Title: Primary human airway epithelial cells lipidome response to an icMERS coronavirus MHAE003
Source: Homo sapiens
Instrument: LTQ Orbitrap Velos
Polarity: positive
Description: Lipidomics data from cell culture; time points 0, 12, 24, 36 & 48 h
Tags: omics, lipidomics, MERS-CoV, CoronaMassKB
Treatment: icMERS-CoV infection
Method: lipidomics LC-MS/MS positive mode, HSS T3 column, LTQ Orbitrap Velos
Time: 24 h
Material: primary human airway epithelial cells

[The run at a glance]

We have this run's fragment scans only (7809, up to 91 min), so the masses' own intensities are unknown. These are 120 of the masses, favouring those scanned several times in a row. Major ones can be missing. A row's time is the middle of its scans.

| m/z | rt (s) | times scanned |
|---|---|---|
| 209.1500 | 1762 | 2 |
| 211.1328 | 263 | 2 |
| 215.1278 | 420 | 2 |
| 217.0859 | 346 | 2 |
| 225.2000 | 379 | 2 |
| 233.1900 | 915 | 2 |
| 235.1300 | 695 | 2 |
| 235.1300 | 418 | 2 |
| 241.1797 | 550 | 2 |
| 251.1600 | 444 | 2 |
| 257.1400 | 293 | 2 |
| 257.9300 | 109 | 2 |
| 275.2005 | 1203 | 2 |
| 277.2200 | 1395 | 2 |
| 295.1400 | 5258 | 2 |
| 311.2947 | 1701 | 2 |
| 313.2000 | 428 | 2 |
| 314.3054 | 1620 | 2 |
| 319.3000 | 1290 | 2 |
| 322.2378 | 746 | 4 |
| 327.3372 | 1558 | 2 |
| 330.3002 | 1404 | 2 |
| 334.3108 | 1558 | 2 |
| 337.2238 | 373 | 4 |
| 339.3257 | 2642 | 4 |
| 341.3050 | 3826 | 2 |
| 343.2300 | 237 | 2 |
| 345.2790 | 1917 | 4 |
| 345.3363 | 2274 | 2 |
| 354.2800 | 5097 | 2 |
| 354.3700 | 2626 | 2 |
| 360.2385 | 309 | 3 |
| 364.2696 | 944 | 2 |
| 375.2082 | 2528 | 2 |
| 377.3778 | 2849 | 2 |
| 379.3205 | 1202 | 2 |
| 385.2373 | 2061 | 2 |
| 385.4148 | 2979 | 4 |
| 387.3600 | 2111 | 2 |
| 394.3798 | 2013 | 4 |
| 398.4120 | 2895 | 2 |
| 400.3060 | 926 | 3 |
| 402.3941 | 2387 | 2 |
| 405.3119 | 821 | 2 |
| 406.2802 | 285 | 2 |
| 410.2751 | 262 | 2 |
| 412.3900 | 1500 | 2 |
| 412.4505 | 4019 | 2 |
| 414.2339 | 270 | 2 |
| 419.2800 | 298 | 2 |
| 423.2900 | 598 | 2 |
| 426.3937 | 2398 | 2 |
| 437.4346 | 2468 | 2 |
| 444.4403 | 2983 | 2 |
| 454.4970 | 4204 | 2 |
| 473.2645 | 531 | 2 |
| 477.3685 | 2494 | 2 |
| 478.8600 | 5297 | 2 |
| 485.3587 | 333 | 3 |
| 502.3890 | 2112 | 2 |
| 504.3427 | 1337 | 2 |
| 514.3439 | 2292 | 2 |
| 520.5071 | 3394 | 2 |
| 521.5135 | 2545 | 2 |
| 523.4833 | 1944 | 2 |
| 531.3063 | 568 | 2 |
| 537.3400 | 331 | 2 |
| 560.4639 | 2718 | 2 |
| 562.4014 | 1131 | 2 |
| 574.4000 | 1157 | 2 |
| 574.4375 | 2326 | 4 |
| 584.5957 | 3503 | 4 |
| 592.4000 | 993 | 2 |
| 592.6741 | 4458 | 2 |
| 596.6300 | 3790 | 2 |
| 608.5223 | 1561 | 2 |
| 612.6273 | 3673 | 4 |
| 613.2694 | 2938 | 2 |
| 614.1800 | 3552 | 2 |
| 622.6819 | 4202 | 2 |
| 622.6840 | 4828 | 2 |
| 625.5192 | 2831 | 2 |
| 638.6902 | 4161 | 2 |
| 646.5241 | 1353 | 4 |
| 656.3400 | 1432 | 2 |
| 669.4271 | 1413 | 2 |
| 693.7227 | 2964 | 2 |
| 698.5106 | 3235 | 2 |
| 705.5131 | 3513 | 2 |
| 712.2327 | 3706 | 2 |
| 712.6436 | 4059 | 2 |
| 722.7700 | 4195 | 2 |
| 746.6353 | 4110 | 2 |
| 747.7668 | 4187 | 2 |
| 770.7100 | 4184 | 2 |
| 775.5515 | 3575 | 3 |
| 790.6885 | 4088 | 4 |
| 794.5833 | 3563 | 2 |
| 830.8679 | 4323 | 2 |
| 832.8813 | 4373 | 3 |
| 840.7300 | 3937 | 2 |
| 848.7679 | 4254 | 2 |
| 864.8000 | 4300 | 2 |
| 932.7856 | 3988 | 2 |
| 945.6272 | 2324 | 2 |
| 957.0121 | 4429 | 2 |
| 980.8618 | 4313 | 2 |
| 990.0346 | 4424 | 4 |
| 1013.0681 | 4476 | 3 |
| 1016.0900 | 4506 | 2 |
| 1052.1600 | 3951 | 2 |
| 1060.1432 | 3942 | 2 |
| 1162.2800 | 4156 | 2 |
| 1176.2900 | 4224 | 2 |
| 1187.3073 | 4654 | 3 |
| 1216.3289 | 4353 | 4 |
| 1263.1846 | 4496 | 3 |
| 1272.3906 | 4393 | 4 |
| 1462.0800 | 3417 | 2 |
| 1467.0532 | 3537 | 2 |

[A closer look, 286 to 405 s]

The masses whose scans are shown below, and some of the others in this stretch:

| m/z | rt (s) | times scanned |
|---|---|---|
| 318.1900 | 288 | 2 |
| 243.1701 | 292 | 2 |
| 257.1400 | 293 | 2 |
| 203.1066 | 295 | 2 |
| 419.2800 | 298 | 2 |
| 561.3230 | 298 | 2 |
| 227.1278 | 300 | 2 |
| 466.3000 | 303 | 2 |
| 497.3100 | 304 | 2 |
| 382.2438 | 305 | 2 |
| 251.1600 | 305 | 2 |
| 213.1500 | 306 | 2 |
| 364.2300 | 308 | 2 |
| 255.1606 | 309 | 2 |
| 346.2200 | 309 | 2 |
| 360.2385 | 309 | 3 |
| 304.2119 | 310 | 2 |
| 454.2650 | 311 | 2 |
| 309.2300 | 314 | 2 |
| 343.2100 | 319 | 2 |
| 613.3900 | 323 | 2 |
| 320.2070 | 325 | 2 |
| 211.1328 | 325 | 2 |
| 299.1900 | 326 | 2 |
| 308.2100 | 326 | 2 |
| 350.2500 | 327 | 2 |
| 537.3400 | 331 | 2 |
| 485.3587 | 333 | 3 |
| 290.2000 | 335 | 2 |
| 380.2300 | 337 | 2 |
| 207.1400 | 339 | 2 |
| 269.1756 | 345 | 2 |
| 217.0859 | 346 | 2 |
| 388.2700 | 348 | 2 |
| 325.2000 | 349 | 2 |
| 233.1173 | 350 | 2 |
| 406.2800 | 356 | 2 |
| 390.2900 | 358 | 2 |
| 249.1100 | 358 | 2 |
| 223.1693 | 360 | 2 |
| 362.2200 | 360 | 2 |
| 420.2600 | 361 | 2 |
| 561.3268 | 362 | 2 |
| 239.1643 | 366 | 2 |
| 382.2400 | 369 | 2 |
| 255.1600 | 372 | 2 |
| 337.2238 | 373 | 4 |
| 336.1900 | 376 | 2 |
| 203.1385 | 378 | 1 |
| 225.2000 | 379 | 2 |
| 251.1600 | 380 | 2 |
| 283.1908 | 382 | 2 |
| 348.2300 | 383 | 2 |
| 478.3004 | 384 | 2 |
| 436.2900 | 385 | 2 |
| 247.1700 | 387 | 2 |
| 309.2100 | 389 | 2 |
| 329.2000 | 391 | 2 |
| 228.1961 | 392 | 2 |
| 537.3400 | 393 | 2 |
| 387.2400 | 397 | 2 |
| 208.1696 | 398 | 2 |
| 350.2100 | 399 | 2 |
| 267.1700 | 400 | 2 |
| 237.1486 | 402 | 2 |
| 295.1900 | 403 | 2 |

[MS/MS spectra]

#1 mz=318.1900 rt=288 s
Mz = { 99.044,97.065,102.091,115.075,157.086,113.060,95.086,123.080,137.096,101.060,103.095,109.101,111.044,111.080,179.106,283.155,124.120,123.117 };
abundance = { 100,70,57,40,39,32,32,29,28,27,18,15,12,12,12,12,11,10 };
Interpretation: The ion is C15H28NO6+. Confidence 0.99.
Fragment ions:
- 95.086 C7H11+
- 97.065 C6H9O+
- 99.044 C5H7O2+
- 101.060 C5H9O2+
- 109.101 C8H13+
- 111.044 C6H7O2+
- 111.080 C7H11O+
- 113.060 C6H9O2+
- 115.075 C6H11O2+
- 123.080 C8H11O+
- 123.117 C9H15+
- 137.096 C9H13O+
- 157.086 C8H13O3+
- 283.155 C15H23O5+ loss of H2O + NH3

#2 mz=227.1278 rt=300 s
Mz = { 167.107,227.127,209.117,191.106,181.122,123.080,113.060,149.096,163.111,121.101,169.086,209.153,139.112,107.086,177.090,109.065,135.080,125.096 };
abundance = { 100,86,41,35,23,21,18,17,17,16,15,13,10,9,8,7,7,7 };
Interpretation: The ion is C12H19O4+. Confidence 0.99.
Fragment ions:
- 107.086 C8H11+
- 109.065 C7H9O+
- 113.060 C6H9O2+
- 121.101 C9H13+
- 123.080 C8H11O+
- 125.096 C8H13O+
- 135.080 C9H11O+ loss of C3H8O3
- 139.112 C9H15O+ loss of C3H4O3
- 149.096 C10H13O+ loss of C2H6O3
- 163.111 C11H15O+ loss of CH2O2 + H2O
- 167.107 C10H15O2+ loss of C2H4O2
- 169.086 C9H13O3+ loss of C3H6O
- 177.090 C11H13O2+
- 181.122 C11H17O2+ loss of CH2O2
- 191.106 C12H15O2+ loss of 2 H2O
- 209.117 C12H17O3+ loss of H2O
- 227.127 precursor

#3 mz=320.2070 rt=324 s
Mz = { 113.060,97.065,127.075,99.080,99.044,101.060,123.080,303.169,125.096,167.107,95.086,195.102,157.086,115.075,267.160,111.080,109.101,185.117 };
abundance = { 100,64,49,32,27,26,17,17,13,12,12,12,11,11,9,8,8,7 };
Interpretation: Ion C15H30NO6+, likely [M+NH4]+ of C15H26O6; structure open. Confidence 0.94.
Candidates for C15H26O6 [M+NH4]+, with the chance of each:
- CC1(C)OCC(C2OC(C)(C)OC2C2COC(C)(C)O2)O1 12%
- something else 88%
Fragment ions:
- 95.086 C7H11+
- 97.065 C6H9O+
- 99.044 C5H7O2+
- 99.080 C6H11O+
- 101.060 C5H9O2+
- 109.101 C8H13+
- 111.080 C7H11O+
- 113.060 C6H9O2+
- 115.075 C6H11O2+
- 123.080 C8H11O+
- 125.096 C8H13O+
- 127.075 C7H11O2+
- 157.086 C8H13O3+
- 167.107 C10H15O2+
- 185.117 C10H17O3+
- 267.160 C15H23O4+ loss of 2 H2O + NH3

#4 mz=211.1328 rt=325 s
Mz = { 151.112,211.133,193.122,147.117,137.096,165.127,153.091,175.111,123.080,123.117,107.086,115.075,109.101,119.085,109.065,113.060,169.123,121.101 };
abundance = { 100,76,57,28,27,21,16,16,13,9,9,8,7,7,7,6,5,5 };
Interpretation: Ion C12H19O3+, likely [M+H]+ of C12H18O3; structure open. Confidence 0.84.
Fragment ions:
- 107.086 C8H11+
- 109.065 C7H9O+
- 109.101 C8H13+
- 113.060 C6H9O2+ loss of C6H10O
- 115.075 C6H11O2+ loss of C6H8O
- 119.085 C9H11+ loss of C3H8O3
- 121.101 C9H13+ loss of C3H6O3
- 123.080 C8H11O+ loss of C4H8O2
- 123.117 C9H15+ loss of C3H4O3
- 137.096 C9H13O+ loss of C3H6O2
- 147.117 C11H15+ loss of CH2O2 + H2O
- 151.112 C10H15O+ loss of C2H4O2
- 153.091 C9H13O2+ loss of C3H6O
- 165.127 C11H17O+ loss of CH2O2
- 175.111 C12H15O+ loss of 2 H2O
- 193.122 C12H17O2+ loss of H2O
- 211.133 precursor

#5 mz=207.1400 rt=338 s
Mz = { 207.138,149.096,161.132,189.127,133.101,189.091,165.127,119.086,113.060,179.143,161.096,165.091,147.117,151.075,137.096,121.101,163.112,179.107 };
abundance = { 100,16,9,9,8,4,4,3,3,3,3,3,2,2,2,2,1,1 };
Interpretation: The ion is C13H19O2+. Confidence 0.92.
Fragment ions:
- 113.060 C6H9O2+ loss of C7H10
- 119.086 C9H11+ loss of C4H8O2
- 121.101 C9H13+ loss of C4H6O2
- 133.101 C10H13+ loss of C3H6O2
- 137.096 C9H13O+ loss of C4H6O
- 147.117 C11H15+ loss of C2H4O2
- 149.096 C10H13O+ loss of C3H6O
- 151.075 C9H11O2+ loss of C4H8
- 161.096 C11H13O+ loss of C2H6O
- 161.132 C12H17+ loss of CH2O2
- 163.112 C11H15O+ loss of C2H4O
- 165.091 C10H13O2+ loss of C3H6
- 165.127 C11H17O+ loss of C2H2O
- 179.107 C11H15O2+ loss of C2H4
- 179.143 C12H19O+ loss of CO
- 189.127 C13H17O+ loss of H2O
- 207.138 precursor

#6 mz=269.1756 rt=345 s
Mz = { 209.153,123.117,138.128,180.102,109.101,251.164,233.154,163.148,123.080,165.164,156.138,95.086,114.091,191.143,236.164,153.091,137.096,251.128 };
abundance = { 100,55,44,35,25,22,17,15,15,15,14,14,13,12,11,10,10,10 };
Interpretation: The ion is C15H25O4+. Confidence 0.99.
Fragment ions:
- 95.086 C7H11+
- 109.101 C8H13+
- 123.080 C8H11O+
- 123.117 C9H15+
- 137.096 C9H13O+
- 153.091 C9H13O2+
- 163.148 C12H19+
- 165.164 C12H21+
- 191.143 C13H19O+ loss of C2H6O3
- 209.153 C13H21O2+ loss of C2H4O2
- 233.154 C15H21O2+ loss of 2 H2O
- 251.164 C15H23O3+ loss of H2O

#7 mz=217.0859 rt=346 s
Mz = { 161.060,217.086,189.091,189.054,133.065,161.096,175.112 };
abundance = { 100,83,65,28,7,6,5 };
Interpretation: The ion is C13H13O3+. Confidence 1.00.
Fragment ions:
- 133.065 C9H9O+ loss of C4H4O2
- 161.060 C10H9O2+ loss of C3H4O
- 161.096 C11H13O+ loss of C2O2
- 189.054 C11H9O3+ loss of C2H4
- 189.091 C12H13O2+ loss of CO
- 217.086 precursor

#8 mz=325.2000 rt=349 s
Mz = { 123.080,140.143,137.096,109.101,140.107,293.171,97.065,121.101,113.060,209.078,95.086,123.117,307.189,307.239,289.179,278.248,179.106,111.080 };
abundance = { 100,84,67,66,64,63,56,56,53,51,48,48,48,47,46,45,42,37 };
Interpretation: The ion is C18H29O5+. Confidence 0.98.
Fragment ions:
- 95.086 C7H11+
- 97.065 C6H9O+
- 109.101 C8H13+
- 111.080 C7H11O+
- 113.060 C6H9O2+
- 121.101 C9H13+
- 123.080 C8H11O+
- 123.117 C9H15+
- 137.096 C9H13O+
- 179.106 C11H15O2+
- 289.179 C18H25O3+ loss of 2 H2O
- 307.189 C18H27O4+ loss of H2O

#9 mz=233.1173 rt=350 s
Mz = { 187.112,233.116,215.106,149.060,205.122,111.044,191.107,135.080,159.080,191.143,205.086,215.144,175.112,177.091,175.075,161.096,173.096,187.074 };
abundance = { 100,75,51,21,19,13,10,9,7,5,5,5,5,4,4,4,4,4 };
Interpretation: Ion C14H17O3+, likely [M+H]+ of C14H16O3; structure open. Confidence 0.70.
Fragment ions:
- 111.044 C6H7O2+
- 135.080 C9H11O+ loss of C5H6O2
- 149.060 C9H9O2+ loss of C5H8O
- 159.080 C11H11O+ loss of C3H6O2
- 161.096 C11H13O+ loss of C3H4O2
- 175.075 C11H11O2+ loss of C3H6O
- 175.112 C12H15O+ loss of C2H2O2
- 177.091 C11H13O2+ loss of C3H4O
- 187.112 C13H15O+ loss of CH2O2
- 191.107 C12H15O2+ loss of C2H2O
- 205.086 C12H13O3+ loss of C2H4
- 205.122 C13H17O2+ loss of CO
- 215.106 C14H15O2+ loss of H2O
- 233.116 precursor

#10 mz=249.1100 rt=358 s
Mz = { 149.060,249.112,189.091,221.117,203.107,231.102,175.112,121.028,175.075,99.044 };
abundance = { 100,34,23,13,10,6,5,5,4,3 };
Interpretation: The ion is C14H17O4+. Confidence 1.00.
Fragment ions:
- 121.028 C7H5O2+
- 149.060 C9H9O2+
- 175.075 C11H11O2+ loss of C3H6O2
- 175.112 C12H15O+ loss of C2H2O3
- 189.091 C12H13O2+ loss of C2H4O2
- 203.107 C13H15O2+ loss of CH2O2
- 221.117 C13H17O3+ loss of CO
- 231.102 C14H15O3+ loss of H2O
- 249.112 precursor

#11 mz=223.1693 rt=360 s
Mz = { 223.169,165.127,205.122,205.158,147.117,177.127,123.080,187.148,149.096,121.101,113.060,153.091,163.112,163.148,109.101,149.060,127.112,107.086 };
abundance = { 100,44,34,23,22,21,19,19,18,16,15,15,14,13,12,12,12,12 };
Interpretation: Ion C14H23O2+, likely [M+H]+ of C14H22O2; structure open. Confidence 0.96.
Fragment ions:
- 107.086 C8H11+
- 109.101 C8H13+
- 113.060 C6H9O2+
- 121.101 C9H13+
- 123.080 C8H11O+
- 127.112 C8H15O+ loss of C6H8O
- 147.117 C11H15+ loss of C3H8O2
- 149.096 C10H13O+ loss of C4H10O
- 153.091 C9H13O2+ loss of C5H10
- 163.112 C11H15O+ loss of C3H8O
- 163.148 C12H19+ loss of C2H4O2
- 165.127 C11H17O+ loss of C3H6O
- 177.127 C12H17O+ loss of C2H6O
- 187.148 C14H19+ loss of 2 H2O
- 205.158 C14H21O+ loss of H2O
- 223.169 precursor

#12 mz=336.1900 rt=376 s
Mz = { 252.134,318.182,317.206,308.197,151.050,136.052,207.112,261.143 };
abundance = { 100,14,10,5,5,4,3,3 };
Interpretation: Tentative formulas, best first: C17H26N3O4+, score 0.76. The first would be C17H25N3O4 as [M+H]+. If C17H26N3O4+: assigned ions: 318.182 C17H24N3O3+, 308.197 C16H26N3O3+, 252.134 C12H18N3O3+, 151.050 C7H7N2O2+.

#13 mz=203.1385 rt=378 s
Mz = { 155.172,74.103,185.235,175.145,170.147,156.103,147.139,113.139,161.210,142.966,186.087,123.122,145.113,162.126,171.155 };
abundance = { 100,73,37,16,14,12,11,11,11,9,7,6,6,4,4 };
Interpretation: Precursor loses CO to 175.145. Fragments with one fitting formula: 147.139 C8H19O2+.

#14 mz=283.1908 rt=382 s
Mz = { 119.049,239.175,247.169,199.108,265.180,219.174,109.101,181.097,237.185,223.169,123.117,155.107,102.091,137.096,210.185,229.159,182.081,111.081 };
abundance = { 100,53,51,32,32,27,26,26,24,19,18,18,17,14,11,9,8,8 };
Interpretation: Tentative composition C16H27O4+. Confidence 0.90.
Fragment ions:
- 109.101 C8H13+
- 111.081 C7H11O+
- 119.049 C8H7O+
- 123.117 C9H15+
- 137.096 C9H13O+
- 155.107 C9H15O2+
- 219.174 C15H23O+ loss of CH2O2 + H2O
- 223.169 C14H23O2+ loss of C2H4O2
- 229.159 C16H21O+ loss of 3 H2O
- 237.185 C15H25O2+ loss of CH2O2
- 247.169 C16H23O2+ loss of 2 H2O
- 265.180 C16H25O3+ loss of H2O

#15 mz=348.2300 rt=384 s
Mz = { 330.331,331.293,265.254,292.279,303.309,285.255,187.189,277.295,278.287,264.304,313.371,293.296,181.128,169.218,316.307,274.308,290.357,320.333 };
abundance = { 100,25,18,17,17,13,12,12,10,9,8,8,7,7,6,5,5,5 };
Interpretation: Tentative composition C19H30N3O3+. This scan alone may not settle the call.

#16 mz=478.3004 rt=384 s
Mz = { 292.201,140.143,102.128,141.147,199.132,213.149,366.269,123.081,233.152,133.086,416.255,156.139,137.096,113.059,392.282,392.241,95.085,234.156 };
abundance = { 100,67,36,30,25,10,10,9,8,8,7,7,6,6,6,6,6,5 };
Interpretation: Fragments with one fitting formula: 140.143 C9H18N+, 137.096 C9H13O+, 102.128 C6H16N+, 95.085 C7H11+.

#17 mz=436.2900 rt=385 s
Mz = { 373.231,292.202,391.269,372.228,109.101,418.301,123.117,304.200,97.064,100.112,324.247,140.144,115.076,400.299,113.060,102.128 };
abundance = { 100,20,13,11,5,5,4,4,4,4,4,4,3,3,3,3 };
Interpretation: Precursor loses CH3NO to 391.269. Fragments with one fitting formula: 109.101 C8H13+.

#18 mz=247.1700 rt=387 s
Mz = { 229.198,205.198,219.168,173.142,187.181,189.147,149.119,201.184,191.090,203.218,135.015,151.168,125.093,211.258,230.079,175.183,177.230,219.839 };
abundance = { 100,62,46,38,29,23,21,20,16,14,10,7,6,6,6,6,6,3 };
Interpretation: Tentative composition C16H23O2+. This scan alone may not settle the call. Much of the strong signal is not assigned to this ion.

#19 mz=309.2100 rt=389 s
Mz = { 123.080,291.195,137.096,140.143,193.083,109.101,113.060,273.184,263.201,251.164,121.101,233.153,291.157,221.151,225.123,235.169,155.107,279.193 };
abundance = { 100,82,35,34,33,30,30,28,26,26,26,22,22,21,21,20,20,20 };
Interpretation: Fragments with one fitting formula: 140.143 C9H18N+, 121.101 C9H13+, 109.101 C8H13+.

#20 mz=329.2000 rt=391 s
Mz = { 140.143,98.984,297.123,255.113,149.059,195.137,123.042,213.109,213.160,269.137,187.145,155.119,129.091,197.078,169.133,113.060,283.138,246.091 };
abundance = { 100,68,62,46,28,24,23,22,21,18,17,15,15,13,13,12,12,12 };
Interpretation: Fragments with one fitting formula: 140.143 C9H18N+, 113.060 C6H9O2+.

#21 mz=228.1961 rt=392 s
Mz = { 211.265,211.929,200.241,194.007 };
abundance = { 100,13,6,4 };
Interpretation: Tentative composition C13H26NO2+. Much of the strong signal is not assigned to this ion.

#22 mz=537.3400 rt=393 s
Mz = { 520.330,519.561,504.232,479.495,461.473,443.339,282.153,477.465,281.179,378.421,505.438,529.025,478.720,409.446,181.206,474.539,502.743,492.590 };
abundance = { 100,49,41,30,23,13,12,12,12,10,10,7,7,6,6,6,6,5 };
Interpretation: Likely siloxane background ion. This scan alone may not settle the call. Confidence 0.93.

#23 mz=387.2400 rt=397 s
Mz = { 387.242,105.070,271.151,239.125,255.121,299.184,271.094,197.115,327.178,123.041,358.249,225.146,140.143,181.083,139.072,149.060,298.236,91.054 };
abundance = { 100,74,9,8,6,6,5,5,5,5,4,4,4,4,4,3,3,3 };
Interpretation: Fragments with one fitting formula: 140.143 C9H18N+, 105.070 C8H9+.

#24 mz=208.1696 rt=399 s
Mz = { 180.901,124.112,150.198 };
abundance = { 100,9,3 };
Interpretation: The ion is C13H22NO+. This scan alone may not settle the call. Much of the strong signal is not assigned to this ion.

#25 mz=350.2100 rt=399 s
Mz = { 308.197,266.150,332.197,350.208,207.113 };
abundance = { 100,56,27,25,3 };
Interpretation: Ion C18H28N3O4+, likely [M+H]+ of C18H27N3O4; structure open. Confidence 0.74.
Fragment ions:
- 266.150 C13H20N3O3+ loss of C5H8O
- 308.197 C16H26N3O3+ loss of C2H2O
- 332.197 C18H26N3O3+ loss of H2O
- 350.208 precursor

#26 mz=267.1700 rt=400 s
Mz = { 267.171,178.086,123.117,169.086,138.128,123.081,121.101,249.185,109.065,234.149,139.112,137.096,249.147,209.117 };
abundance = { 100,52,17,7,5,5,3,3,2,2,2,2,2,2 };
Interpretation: Ion C14H23N2O3+, likely [M+H]+ of C14H22N2O3; structure open. Confidence 0.80.
Candidates for C14H22N2O3 [M+H]+, with the chance of each:
- CC1(C)CC(NC(=O)c2ccco2)CC(C)(C)N1O 22%
- CC1(C)CC(N2CC(=O)C=CC2=O)CC(C)(C)N1O 7%
- something else 71%
Fragment ions:
- 109.065 C7H9O+
- 121.101 C9H13+
- 123.081 C8H11O+
- 123.117 C9H15+
- 138.128 C9H16N+
- 169.086 C9H13O3+ loss of C5H10N2
- 178.086 C10H12NO2+ loss of C4H11NO
- 267.171 precursor

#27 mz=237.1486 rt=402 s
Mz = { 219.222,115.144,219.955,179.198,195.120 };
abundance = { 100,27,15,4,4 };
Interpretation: The ion is C14H21O3+. This scan alone may not settle the call. Much of the strong signal is not assigned to this ion.

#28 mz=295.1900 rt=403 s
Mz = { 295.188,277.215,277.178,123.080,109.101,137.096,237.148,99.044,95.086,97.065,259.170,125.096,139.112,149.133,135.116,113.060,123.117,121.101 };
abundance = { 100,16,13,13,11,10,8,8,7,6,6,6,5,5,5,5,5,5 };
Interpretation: Precursor loses 2 H2O to 259.170, C6H10O4 to 149.133. Fragments with one fitting formula: 149.133 C11H17+, 135.116 C10H15+, 123.117 C9H15+, 121.101 C9H13+, 109.101 C8H13+, 95.086 C7H11+.

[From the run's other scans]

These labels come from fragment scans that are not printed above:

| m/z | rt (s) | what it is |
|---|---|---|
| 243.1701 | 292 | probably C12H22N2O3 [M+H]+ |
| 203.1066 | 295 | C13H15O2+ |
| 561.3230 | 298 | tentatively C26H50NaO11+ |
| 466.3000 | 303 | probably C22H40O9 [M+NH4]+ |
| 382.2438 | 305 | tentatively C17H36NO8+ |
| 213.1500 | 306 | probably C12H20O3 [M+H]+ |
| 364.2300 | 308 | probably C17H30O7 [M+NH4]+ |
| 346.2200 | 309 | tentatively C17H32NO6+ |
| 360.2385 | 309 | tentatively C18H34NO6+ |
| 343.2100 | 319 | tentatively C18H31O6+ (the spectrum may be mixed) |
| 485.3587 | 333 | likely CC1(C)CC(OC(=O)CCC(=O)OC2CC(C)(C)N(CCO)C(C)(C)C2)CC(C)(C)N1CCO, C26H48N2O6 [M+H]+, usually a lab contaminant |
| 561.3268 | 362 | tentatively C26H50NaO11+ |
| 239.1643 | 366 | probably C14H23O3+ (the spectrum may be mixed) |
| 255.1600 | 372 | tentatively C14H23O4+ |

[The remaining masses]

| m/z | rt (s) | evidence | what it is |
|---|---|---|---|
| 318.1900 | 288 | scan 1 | C15H28NO6+ |
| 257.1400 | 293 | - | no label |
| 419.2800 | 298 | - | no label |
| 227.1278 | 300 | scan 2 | C12H19O4+ |
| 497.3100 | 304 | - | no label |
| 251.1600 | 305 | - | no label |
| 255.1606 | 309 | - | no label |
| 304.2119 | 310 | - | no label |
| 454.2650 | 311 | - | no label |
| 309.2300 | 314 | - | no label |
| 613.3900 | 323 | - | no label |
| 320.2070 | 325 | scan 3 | probably C15H26O6 [M+NH4]+ |
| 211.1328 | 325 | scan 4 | probably C12H18O3 [M+H]+ |
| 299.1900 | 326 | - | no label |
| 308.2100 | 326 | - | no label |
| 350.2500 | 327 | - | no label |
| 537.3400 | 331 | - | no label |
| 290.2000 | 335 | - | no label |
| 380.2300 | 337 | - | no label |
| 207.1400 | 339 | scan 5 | C13H19O2+ |
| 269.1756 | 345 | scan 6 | C15H25O4+ |
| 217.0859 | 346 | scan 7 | C13H13O3+ |
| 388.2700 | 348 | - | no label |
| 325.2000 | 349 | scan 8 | C18H29O5+ |
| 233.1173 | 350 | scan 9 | probably C14H16O3 [M+H]+ |
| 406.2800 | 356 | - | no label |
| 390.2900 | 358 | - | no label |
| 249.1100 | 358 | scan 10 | C14H17O4+ |
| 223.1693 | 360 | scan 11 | probably C14H22O2 [M+H]+ |
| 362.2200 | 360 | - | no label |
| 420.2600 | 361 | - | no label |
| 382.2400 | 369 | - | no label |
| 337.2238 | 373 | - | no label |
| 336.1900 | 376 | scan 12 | no label |
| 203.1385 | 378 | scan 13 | no label |
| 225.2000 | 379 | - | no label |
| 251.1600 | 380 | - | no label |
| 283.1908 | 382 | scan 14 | tentatively C16H27O4+ |
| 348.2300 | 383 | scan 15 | tentatively C19H30N3O3+ |
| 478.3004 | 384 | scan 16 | no label |
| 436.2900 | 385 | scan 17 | no label |
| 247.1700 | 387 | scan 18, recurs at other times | tentatively C16H23O2+ (the spectrum may be mixed) (perhaps background, or a peak's tail) |
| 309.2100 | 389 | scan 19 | no label |
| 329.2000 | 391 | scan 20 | no label |
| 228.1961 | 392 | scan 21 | tentatively C13H26NO2+ (the spectrum may be mixed) |
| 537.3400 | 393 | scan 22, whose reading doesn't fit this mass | no label |
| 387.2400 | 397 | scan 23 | no label |
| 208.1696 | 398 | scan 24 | probably C13H22NO+ (the spectrum may be mixed) |
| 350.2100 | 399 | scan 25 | probably C18H27N3O4 [M+H]+ |
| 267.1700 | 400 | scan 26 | probably C14H22N2O3 [M+H]+ |
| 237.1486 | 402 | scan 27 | probably C14H21O3+ (the spectrum may be mixed) |
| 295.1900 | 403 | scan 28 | no label |